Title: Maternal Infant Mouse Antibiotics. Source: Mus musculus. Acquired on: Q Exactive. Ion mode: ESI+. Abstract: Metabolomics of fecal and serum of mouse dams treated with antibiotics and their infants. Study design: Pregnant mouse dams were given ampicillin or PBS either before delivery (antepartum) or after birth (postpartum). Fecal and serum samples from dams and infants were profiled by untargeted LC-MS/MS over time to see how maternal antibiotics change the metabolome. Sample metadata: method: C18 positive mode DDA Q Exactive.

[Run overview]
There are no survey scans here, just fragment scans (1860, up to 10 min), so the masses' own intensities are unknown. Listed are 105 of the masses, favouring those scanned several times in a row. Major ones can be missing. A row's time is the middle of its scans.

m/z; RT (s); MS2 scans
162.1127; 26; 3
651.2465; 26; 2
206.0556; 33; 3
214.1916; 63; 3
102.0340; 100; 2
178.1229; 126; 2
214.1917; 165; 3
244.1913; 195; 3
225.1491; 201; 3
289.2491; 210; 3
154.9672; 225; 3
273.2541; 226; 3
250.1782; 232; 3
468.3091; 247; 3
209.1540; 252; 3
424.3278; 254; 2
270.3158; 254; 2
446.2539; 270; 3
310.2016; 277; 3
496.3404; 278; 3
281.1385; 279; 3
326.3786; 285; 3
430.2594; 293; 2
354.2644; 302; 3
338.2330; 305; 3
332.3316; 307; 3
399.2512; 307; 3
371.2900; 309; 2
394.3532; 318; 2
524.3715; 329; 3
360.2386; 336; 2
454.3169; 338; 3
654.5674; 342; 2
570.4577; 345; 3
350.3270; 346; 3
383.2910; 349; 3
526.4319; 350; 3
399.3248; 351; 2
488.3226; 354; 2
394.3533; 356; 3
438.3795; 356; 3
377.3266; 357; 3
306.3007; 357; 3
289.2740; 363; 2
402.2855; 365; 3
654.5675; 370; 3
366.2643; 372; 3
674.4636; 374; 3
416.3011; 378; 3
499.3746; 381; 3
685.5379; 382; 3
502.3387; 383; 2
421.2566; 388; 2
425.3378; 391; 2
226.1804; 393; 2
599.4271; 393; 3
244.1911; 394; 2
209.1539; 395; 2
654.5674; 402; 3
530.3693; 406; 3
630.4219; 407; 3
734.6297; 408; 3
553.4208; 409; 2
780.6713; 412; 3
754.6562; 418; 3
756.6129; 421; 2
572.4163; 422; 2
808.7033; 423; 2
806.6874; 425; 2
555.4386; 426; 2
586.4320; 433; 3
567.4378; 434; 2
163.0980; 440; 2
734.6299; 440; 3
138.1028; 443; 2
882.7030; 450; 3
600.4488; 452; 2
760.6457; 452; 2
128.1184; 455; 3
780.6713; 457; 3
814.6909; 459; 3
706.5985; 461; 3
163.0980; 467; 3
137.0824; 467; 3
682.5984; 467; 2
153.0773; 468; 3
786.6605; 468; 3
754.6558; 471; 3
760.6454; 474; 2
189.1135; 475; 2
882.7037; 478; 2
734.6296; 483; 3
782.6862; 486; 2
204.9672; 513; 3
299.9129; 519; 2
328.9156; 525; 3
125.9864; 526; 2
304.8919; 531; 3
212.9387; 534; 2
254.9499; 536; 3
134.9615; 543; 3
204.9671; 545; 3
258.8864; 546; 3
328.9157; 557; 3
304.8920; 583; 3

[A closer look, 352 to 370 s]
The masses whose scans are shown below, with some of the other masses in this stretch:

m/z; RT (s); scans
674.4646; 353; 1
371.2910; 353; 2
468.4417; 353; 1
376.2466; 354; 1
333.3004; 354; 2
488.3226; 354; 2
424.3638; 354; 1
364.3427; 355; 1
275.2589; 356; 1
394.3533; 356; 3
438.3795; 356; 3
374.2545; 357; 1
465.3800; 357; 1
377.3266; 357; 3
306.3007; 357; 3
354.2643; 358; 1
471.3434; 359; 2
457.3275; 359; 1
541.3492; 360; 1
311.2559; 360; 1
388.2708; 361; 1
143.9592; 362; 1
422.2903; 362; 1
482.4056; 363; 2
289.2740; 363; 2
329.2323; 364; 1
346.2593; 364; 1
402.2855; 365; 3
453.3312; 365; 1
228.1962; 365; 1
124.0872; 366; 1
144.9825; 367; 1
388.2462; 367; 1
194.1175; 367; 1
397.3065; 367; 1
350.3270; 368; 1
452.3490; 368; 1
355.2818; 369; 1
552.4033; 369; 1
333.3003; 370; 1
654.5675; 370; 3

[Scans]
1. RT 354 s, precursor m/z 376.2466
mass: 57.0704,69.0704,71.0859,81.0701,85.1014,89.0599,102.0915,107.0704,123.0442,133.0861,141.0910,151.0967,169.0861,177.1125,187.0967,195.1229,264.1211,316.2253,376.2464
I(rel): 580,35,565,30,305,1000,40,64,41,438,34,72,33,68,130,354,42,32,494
C20H35NNaO4+; most likely C20H35NO4 as [M+Na]+. No structure assigned.
Peaks: 57.0704 = C4H9+ | 71.0859 = C5H11+ | 85.1014 = C6H13+ | 102.0915 = C5H12NO+ | 107.0704 = C4H11O3+ | 123.0442 = C7H7O2+ | 151.0967 = C6H15O4+ | 187.0967 = C9H15O4+ | 264.1211 = C12H19NNaO4+ | 376.2464 = precursor

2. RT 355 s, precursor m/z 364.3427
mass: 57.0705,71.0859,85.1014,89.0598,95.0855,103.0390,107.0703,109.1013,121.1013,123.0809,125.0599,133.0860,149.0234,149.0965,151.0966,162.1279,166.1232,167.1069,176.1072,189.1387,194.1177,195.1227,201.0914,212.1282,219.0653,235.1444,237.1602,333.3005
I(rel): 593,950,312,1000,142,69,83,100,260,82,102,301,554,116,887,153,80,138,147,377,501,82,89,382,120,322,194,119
[M+NH4]+ of C20H42O4; a weak lead is 2-[2-(2-tetradecoxyethoxy)ethoxy]ethanol, CCCCCCCCCCCCCCOCCOCCOCCO or something close to it.
Peaks: 57.0705 = C4H9+ | 71.0859 = C5H11+ | 85.1014 = C6H13+ | 95.0855 = C7H11+ | 103.0390 = C4H7O3+ | 107.0703 = C4H11O3+ | 109.1013 = C8H13+ | 121.1013 = C9H13+ | 123.0809 = C8H11O+ | 151.0966 = C6H15O4+ | 333.3005 = C19H41O4+ (CH5N lost)

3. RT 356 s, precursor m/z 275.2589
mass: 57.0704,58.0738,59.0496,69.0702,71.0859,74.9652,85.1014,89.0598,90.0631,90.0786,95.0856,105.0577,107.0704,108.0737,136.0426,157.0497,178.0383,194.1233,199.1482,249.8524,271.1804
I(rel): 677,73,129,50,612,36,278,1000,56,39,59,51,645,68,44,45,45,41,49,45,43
[M+H]+ of C16H34O3; probably 2-(2-dodecoxyethoxy)ethanol, CCCCCCCCCCCCOCCOCCO or a near isomer. Likely class: Organooxygen compounds.
Peaks: 57.0704 = C4H9+ | 59.0496 = C3H7O+ | 69.0702 = C5H9+ | 71.0859 = C5H11+ | 85.1014 = C6H13+ | 95.0856 = C7H11+ | 107.0704 = C4H11O3+

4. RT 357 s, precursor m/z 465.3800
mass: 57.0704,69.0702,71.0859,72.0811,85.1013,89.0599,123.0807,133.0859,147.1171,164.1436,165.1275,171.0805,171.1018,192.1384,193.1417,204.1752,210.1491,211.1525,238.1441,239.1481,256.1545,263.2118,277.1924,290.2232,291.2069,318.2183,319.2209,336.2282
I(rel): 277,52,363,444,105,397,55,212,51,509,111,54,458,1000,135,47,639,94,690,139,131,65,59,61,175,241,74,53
By mass alone: 171.1018 C9H15O3+, 165.1275 C11H17O+, 164.1436 C11H18N+, 147.1171 C11H15+, 133.0859 C6H13O3+, 123.0807 C8H11O+, 89.0599 C4H9O2+, 85.1013 C6H13+, 72.0811 C4H10N+, 71.0859 C5H11+, 69.0702 C5H9+, 57.0704 C4H9+. Commonly read as 133.0859 (polyethylene glycol unit), 89.0599 (polyethylene glycol unit), though other structures fit.

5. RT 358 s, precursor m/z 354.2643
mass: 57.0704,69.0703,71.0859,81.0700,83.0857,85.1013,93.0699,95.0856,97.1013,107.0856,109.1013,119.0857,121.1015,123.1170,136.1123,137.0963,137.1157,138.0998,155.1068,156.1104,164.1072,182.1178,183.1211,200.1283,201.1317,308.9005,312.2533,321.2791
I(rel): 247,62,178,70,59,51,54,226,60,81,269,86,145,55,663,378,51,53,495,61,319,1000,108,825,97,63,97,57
Elutes with scan 1, and the two masses fit one molecule, C20H35NO4, as [M+Na]+ there and [M+H]+ here. The ion is then C20H36NO4+.
Peaks: 57.0704 = C4H9+ | 69.0703 = C5H9+ | 71.0859 = C5H11+ | 81.0700 = C6H9+ | 83.0857 = C6H11+ | 85.1013 = C6H13+ | 93.0699 = C7H9+ | 95.0856 = C7H11+ | 97.1013 = C7H13+ | 107.0856 = C8H11+ | 109.1013 = C8H13+ | 119.0857 = C9H11+ | 121.1015 = C9H13+ | 123.1170 = C9H15+ | 136.1123 = C9H14N+ | 137.0963 = C9H13O+ | 155.1068 = C9H15O2+ | 164.1072 = C10H14NO+ | 182.1178 = C10H16NO2+ | 200.1283 = C10H18NO3+ | 312.2533 = C18H34NO3+ (C2H2O lost)

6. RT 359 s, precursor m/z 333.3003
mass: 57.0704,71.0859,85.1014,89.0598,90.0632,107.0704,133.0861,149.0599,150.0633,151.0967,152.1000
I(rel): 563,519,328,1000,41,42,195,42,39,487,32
[M+H]+ of C19H40O4; a weak lead is 2-[2-(2-tridecoxyethoxy)ethoxy]ethanol, CCCCCCCCCCCCCOCCOCCOCCO or something close to it. Likely class: Organooxygen compounds.
Peaks: 57.0704 = C4H9+ | 71.0859 = C5H11+ | 85.1014 = C6H13+ | 107.0704 = C4H11O3+ | 151.0967 = C6H15O4+

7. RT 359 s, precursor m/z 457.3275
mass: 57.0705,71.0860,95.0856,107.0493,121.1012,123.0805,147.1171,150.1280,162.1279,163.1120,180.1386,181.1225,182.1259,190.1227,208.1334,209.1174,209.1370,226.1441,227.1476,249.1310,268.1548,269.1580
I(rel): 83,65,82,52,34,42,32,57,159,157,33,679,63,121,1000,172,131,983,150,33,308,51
Tentative composition C24H45N2O6+. Another ion of the same compound would help confirm this.
Peaks: 57.0705 = C4H9+ | 71.0860 = C5H11+ | 95.0856 = C7H11+ | 107.0493 = C7H7O+ | 123.0805 = C8H11O+ | 150.1280 = C10H16N+ | 162.1279 = C11H16N+ | 163.1120 = C11H15O+ | 181.1225 = C11H17O2+ | 190.1227 = C12H16NO+ | 208.1334 = C12H18NO2+ | 209.1174 = C12H17O3+ | 226.1441 = C12H20NO3+ | 268.1548 = C14H22NO4+

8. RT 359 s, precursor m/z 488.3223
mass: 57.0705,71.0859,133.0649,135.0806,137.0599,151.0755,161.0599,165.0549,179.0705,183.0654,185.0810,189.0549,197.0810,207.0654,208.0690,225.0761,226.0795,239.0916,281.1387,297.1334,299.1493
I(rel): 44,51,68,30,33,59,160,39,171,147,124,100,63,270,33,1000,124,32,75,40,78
C25H46NO8+; most likely C25H42O8 as [M+NH4]+. No structure assigned. This scan alone may not settle the call.
Peaks: 57.0705 = C4H9+ | 71.0859 = C5H11+ | 133.0649 = C9H9O+ | 151.0755 = C9H11O2+ | 161.0599 = C10H9O2+ | 179.0705 = C10H11O3+ | 183.0654 = C9H11O4+ | 185.0810 = C9H13O4+ | 189.0549 = C11H9O3+ | 197.0810 = C10H13O4+ | 207.0654 = C11H11O4+ | 225.0761 = C11H13O5+ | 299.1493 = C15H23O6+

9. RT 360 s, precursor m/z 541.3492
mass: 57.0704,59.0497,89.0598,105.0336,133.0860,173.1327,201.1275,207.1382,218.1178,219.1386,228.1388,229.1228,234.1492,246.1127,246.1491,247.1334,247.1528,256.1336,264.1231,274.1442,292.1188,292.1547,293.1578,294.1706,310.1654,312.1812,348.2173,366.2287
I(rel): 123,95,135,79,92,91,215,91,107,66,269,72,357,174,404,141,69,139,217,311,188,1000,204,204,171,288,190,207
C28H49N2O8+; most likely C28H45NO8 as [M+NH4]+. No structure assigned.
Peaks: 57.0704 = C4H9+ | 59.0497 = C3H7O+ | 105.0336 = C7H5O+ | 173.1327 = C13H17+ | 201.1275 = C14H17O+ | 207.1382 = C13H19O2+ | 218.1178 = C13H16NO2+ | 219.1386 = C14H19O2+ | 228.1388 = C15H18NO+ | 229.1228 = C15H17O2+ | 234.1492 = C14H20NO2+ | 246.1127 = C14H16NO3+ | 246.1491 = C15H20NO2+ | 247.1334 = C15H19O3+ | 256.1336 = C16H18NO2+ | 264.1231 = C14H18NO4+ | 274.1442 = C16H20NO3+ | 292.1188 = C15H18NO5+ | 292.1547 = C16H22NO4+ | 294.1706 = C16H24NO4+ | 310.1654 = C16H24NO5+ | 312.1812 = C16H26NO5+ | 348.2173 = C20H30NO4+ | 366.2287 = C20H32NO5+

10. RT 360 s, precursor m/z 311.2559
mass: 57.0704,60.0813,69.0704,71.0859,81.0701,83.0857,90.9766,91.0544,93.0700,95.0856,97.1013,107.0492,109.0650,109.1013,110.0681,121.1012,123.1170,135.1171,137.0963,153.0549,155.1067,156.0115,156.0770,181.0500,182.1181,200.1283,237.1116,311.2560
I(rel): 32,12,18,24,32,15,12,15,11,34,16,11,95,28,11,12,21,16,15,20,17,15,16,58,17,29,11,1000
The ion is C17H36NaO3+. Another ion of the same compound would help confirm this.

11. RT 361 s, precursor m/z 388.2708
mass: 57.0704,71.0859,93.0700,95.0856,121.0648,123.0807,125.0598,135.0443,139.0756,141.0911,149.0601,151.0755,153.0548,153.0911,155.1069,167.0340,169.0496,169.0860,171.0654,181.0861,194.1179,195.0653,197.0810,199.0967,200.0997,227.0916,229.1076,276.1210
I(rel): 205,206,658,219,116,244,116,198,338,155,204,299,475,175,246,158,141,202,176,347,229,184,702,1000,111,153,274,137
By mass alone: 171.0654 C8H11O4+, 169.0496 C8H9O4+, 155.1069 C9H15O2+, 153.0911 C9H13O2+, 153.0548 C8H9O3+, 151.0755 C9H11O2+, 141.0911 C8H13O2+, 139.0756 C8H11O2+, 125.0598 C7H9O2+, 123.0807 C8H11O+, 121.0648 C8H9O+, 95.0856 C7H11+, 93.0700 C7H9+, 71.0859 C5H11+. Candidate ion formulas, none certain: C20H38NO6+ 0.36.

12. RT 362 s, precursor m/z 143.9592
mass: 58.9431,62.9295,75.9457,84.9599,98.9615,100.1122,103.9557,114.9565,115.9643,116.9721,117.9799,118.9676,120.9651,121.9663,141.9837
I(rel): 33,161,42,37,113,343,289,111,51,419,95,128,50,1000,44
Reads as inorganic or metal-containing ion.

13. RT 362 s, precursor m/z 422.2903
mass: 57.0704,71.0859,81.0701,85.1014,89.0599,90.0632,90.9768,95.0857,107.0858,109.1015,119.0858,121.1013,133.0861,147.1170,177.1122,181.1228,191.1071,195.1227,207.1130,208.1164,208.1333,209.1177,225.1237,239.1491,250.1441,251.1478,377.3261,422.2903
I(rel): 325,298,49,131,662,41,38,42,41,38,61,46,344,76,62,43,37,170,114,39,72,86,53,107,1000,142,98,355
Tentative composition C24H40NO5+. The call may need more than this one scan.
Peaks: 57.0704 = C4H9+ | 71.0859 = C5H11+ | 81.0701 = C6H9+ | 85.1014 = C6H13+ | 95.0857 = C7H11+ | 107.0858 = C8H11+ | 119.0858 = C9H11+ | 121.1013 = C9H13+ | 147.1170 = C11H15+ | 181.1228 = C11H17O2+ | 195.1227 = C8H19O5+ | 208.1333 = C12H18NO2+ | 209.1177 = C12H17O3+ | 250.1441 = C14H20NO3+ | 422.2903 = precursor

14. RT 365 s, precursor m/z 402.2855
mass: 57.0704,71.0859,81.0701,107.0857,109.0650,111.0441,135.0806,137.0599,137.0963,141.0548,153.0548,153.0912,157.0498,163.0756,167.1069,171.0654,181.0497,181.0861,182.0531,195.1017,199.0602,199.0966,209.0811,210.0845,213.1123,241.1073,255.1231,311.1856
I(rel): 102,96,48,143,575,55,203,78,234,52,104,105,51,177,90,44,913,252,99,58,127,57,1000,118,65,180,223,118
C21H40NO6+; most likely C21H36O6 as [M+NH4]+. No structure assigned. This scan alone may not settle the call.
Peaks: 57.0704 = C4H9+ | 71.0859 = C5H11+ | 81.0701 = C6H9+ | 107.0857 = C8H11+ | 109.0650 = C7H9O+ | 111.0441 = C6H7O2+ | 135.0806 = C9H11O+ | 137.0599 = C8H9O2+ | 137.0963 = C9H13O+ | 141.0548 = C7H9O3+ | 153.0548 = C8H9O3+ | 153.0912 = C9H13O2+ | 157.0498 = C7H9O4+ | 163.0756 = C10H11O2+ | 167.1069 = C10H15O2+ | 171.0654 = C8H11O4+ | 181.0497 = C9H9O4+ | 181.0861 = C10H13O3+ | 195.1017 = C11H15O3+ | 199.0602 = C9H11O5+ | 199.0966 = C10H15O4+ | 209.0811 = C11H13O4+ | 213.1123 = C11H17O4+
Possible structures for C21H36O6 [M+NH4]+ (probability): tributyl cyclohexane-1,2,4-tricarboxylate, CCCCOC(=O)C1CCC(C(=O)OCCCC)C(C(=O)OCCCC)C1, p=0.20 | tributyl cyclohexane-1,2,3-tricarboxylate, CCCCOC(=O)C1CCCC(C(=O)OCCCC)C1C(=O)OCCCC, p=0.12 | tributyl cyclohexane-1,3,5-tricarboxylate, CCCCOC(=O)C1CC(C(=O)OCCCC)CC(C(=O)OCCCC)C1, p=0.10 | tris(2-methylpropyl) cyclohexane-1,2,3-tricarboxylate, CC(C)COC(=O)C1CCCC(C(=O)OCC(C)C)C1C(=O)OCC(C)C, p=0.08 | tris(2-methylpropyl) cyclohexane-1,3,5-tricarboxylate, CC(C)COC(=O)C1CC(C(=O)OCC(C)C)CC(C(=O)OCC(C)C)C1, p=0.06 | none of these, p=0.44

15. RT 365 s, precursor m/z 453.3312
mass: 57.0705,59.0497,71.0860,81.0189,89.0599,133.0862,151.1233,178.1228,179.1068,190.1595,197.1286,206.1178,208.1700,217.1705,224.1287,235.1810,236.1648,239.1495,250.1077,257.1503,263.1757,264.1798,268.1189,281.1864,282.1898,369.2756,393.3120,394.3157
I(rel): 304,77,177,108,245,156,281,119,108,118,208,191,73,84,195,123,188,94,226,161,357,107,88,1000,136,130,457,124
By mass alone: 151.1233 C9H15N2+, 133.0862 C6H13O3+, 89.0599 C4H9O2+, 71.0860 C5H11+, 59.0497 C3H7O+. Commonly read as 133.0862 (polyethylene glycol unit), 89.0599 (polyethylene glycol unit), though other structures fit.

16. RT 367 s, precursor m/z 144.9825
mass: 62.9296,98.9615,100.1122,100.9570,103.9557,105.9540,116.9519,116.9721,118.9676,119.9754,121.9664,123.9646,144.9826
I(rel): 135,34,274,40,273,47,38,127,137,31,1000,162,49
Reads as inorganic or metal-containing ion.

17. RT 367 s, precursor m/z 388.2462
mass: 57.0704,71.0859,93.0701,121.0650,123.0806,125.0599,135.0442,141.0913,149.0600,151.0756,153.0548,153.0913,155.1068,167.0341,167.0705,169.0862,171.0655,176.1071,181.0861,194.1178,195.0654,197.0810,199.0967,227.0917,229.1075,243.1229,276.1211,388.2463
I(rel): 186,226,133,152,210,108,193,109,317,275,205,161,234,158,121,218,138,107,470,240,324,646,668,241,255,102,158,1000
By mass alone: 171.0655 C8H11O4+, 169.0862 C9H13O3+, 167.0705 C9H11O3+, 155.1068 C9H15O2+, 153.0913 C9H13O2+, 153.0548 C8H9O3+, 151.0756 C9H11O2+, 141.0913 C8H13O2+, 125.0599 C7H9O2+, 123.0806 C8H11O+, 121.0650 C8H9O+, 93.0701 C7H9+, 71.0859 C5H11+, 57.0704 C4H9+.

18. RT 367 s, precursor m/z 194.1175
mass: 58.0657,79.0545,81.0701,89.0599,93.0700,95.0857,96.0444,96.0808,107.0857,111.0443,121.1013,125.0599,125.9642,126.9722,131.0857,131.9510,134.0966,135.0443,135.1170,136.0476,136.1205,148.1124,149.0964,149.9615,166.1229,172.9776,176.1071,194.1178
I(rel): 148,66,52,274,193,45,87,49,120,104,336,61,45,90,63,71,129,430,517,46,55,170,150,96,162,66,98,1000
Tentative composition C11H16NO2+.
Peaks: 58.0657 = C3H8N+ | 79.0545 = C6H7+ | 81.0701 = C6H9+ | 93.0700 = C7H9+ | 95.0857 = C7H11+ (C4H5NO2 lost) | 96.0444 = C5H6NO+ (C6H10O lost) | 96.0808 = C6H10N+ (C5H6O2 lost) | 107.0857 = C8H11+ (C3H5NO2 lost) | 111.0443 = C6H7O2+ (C5H9N lost) | 121.1013 = C9H13+ (C2H3NO2 lost) | 125.0599 = C7H9O2+ (C4H7N lost) | 131.0857 = C10H11+ (CH5NO2 lost) | 134.0966 = C9H12N+ (C2H4O2 lost) | 135.0443 = C8H7O2+ (C3H9N lost) | 135.1170 = C10H15+ (CHNO2 lost) | 148.1124 = C10H14N+ (CH2O2 lost) | 149.0964 = C10H13O+ (CH3NO lost) | 166.1229 = C10H16NO+ (CO lost) | 176.1071 = C11H14NO+ (H2O lost) | 194.1178 = precursor

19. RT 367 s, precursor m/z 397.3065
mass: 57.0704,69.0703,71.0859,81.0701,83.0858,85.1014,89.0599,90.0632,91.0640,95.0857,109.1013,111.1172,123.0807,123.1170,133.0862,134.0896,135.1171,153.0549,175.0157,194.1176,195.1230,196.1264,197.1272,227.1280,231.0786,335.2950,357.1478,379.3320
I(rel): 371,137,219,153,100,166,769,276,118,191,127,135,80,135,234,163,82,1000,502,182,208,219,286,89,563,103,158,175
By mass alone: 153.0549 C8H9O3+, 135.1171 C10H15+, 133.0862 C6H13O3+, 123.1170 C9H15+, 123.0807 C8H11O+, 111.1172 C8H15+, 109.1013 C8H13+, 95.0857 C7H11+, 89.0599 C4H9O2+, 85.1014 C6H13+, 83.0858 C6H11+, 81.0701 C6H9+, 71.0859 C5H11+, 69.0703 C5H9+. Commonly read as 133.0862 (polyethylene glycol unit), 89.0599 (polyethylene glycol unit), though other structures fit.

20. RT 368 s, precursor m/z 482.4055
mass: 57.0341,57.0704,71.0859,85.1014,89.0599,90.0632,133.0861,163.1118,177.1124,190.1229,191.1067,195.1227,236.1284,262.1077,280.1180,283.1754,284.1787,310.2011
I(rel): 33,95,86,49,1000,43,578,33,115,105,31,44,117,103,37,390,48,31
C25H56NO7+; most likely C25H52O7 as [M+NH4]+. No structure assigned.
Peaks: 57.0704 = C4H9+ | 71.0859 = C5H11+ | 85.1014 = C6H13+ | 190.1229 = C12H16NO+ | 195.1227 = C8H19O5+ | 283.1754 = C12H27O7+
Possible structures for C25H52O7 [M+NH4]+ (probability): CCCCCCCCCCCCCOCCOCCOCCOCCOCCOCCO, p=0.13 | CCCCCCCCCCCC(C)OCCOCCOCCOCCOCCOCCO (in silico), p=0.07 | none of these, p=0.80

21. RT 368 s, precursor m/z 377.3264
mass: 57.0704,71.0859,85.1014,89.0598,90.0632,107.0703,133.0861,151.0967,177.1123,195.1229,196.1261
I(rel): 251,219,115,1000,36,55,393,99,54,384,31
[M+H]+ of C21H44O5; a weak lead is 2-[2-[2-(2-tridecoxyethoxy)ethoxy]ethoxy]ethanol, CCCCCCCCCCCCCOCCOCCOCCOCCO or something close to it. Likely class: Organooxygen compounds.
Peaks: 57.0704 = C4H9+ | 71.0859 = C5H11+ | 85.1014 = C6H13+ | 107.0703 = C4H11O3+ | 151.0967 = C6H15O4+ | 195.1229 = C8H19O5+

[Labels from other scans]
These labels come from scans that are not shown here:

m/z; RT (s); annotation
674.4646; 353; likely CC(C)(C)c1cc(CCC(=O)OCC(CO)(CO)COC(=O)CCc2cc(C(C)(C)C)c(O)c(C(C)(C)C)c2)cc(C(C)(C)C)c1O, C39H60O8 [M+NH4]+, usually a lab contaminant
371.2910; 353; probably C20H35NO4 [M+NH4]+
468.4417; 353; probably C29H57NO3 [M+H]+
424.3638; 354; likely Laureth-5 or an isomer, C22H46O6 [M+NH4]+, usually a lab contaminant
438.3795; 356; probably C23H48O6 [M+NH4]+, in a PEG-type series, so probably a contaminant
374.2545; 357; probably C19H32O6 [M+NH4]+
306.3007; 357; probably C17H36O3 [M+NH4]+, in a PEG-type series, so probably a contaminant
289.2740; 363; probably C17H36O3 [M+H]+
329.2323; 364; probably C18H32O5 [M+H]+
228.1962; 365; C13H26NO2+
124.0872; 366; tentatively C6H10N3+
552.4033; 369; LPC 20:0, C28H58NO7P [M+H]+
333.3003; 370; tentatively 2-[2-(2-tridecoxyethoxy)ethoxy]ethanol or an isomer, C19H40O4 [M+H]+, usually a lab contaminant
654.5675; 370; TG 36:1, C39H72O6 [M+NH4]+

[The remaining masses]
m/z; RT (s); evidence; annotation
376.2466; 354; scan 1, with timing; probably [M+Na]+ of the molecule that gives 354.2643 (C20H35NO4)
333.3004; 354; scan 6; tentatively 2-[2-(2-tridecoxyethoxy)ethoxy]ethanol or an isomer, C19H40O4 [M+H]+, usually a lab contaminant
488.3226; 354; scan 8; probably C25H42O8 [M+NH4]+
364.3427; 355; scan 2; tentatively 2-[2-(2-tetradecoxyethoxy)ethoxy]ethanol or an isomer, C20H42O4 [M+NH4]+, usually a lab contaminant
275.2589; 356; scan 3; likely 2-(2-dodecoxyethoxy)ethanol or an isomer, C16H34O3 [M+H]+, usually a lab contaminant
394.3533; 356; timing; probably [M+NH4]+ of the molecule that gives 377.3266 (C21H44O5), usually a lab contaminant
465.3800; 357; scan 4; no label
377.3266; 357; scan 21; tentatively 2-[2-[2-(2-tridecoxyethoxy)ethoxy]ethoxy]ethanol or an isomer, C21H44O5 [M+H]+, usually a lab contaminant
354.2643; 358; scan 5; probably C20H35NO4 [M+H]+
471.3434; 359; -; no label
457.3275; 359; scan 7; tentatively C24H45N2O6+
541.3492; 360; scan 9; probably C28H45NO8 [M+NH4]+
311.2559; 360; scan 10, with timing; probably [M+Na]+ of the molecule that gives 289.2740 (C17H36O3)
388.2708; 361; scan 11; no label
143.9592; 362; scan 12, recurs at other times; probably an inorganic or metal-containing ion (perhaps background, or a peak's tail)
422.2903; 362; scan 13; tentatively C24H40NO5+
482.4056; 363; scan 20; probably C25H52O7 [M+NH4]+, in a PEG-type series, so probably a contaminant
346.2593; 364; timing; probably [M+NH4]+ of the molecule that gives 329.2323 (C18H32O5)
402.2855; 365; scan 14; probably C21H36O6 [M+NH4]+
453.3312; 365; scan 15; no label
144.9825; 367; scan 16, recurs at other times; probably an inorganic or metal-containing ion (perhaps background, or a peak's tail)
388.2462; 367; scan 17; no label
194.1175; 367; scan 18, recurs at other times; tentatively C11H16NO2+ (perhaps background, or a peak's tail)
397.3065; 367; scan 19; no label
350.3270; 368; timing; probably [M+NH4]+ of the molecule that gives 333.3003 (tentatively 2-[2-(2-tridecoxyethoxy)ethoxy]ethanol or an isomer), usually a lab contaminant
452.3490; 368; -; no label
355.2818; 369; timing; probably [M+Na]+ of the molecule that gives 333.3003 (tentatively 2-[2-(2-tridecoxyethoxy)ethoxy]ethanol or an isomer), usually a lab contaminant

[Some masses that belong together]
- At 357 s, 2 masses probably come from one molecule, tentatively 2-[2-[2-(2-tridecoxyethoxy)ethoxy]ethoxy]ethanol or an isomer (C21H44O5), usually a lab contaminant: 377.3266 [M+H]+ and 394.3533 [M+NH4]+.
- At 358 s, 2 masses probably come from one molecule, C20H35NO4: 354.2643 [M+H]+ and 376.2466 [M+Na]+.
- At 363 s, 2 masses probably come from one molecule, C17H36O3: 289.2740 [M+H]+ and 311.2559 [M+Na]+.
- At 364 s, 2 masses probably come from one molecule, C18H32O5: 329.2323 [M+H]+ and 346.2593 [M+NH4]+.
- At 370 s, 3 masses probably come from one molecule, tentatively 2-[2-(2-tridecoxyethoxy)ethoxy]ethanol or an isomer (C19H40O4), usually a lab contaminant: 333.3003 [M+H]+, 355.2818 [M+Na]+ and 350.3270 [M+NH4]+.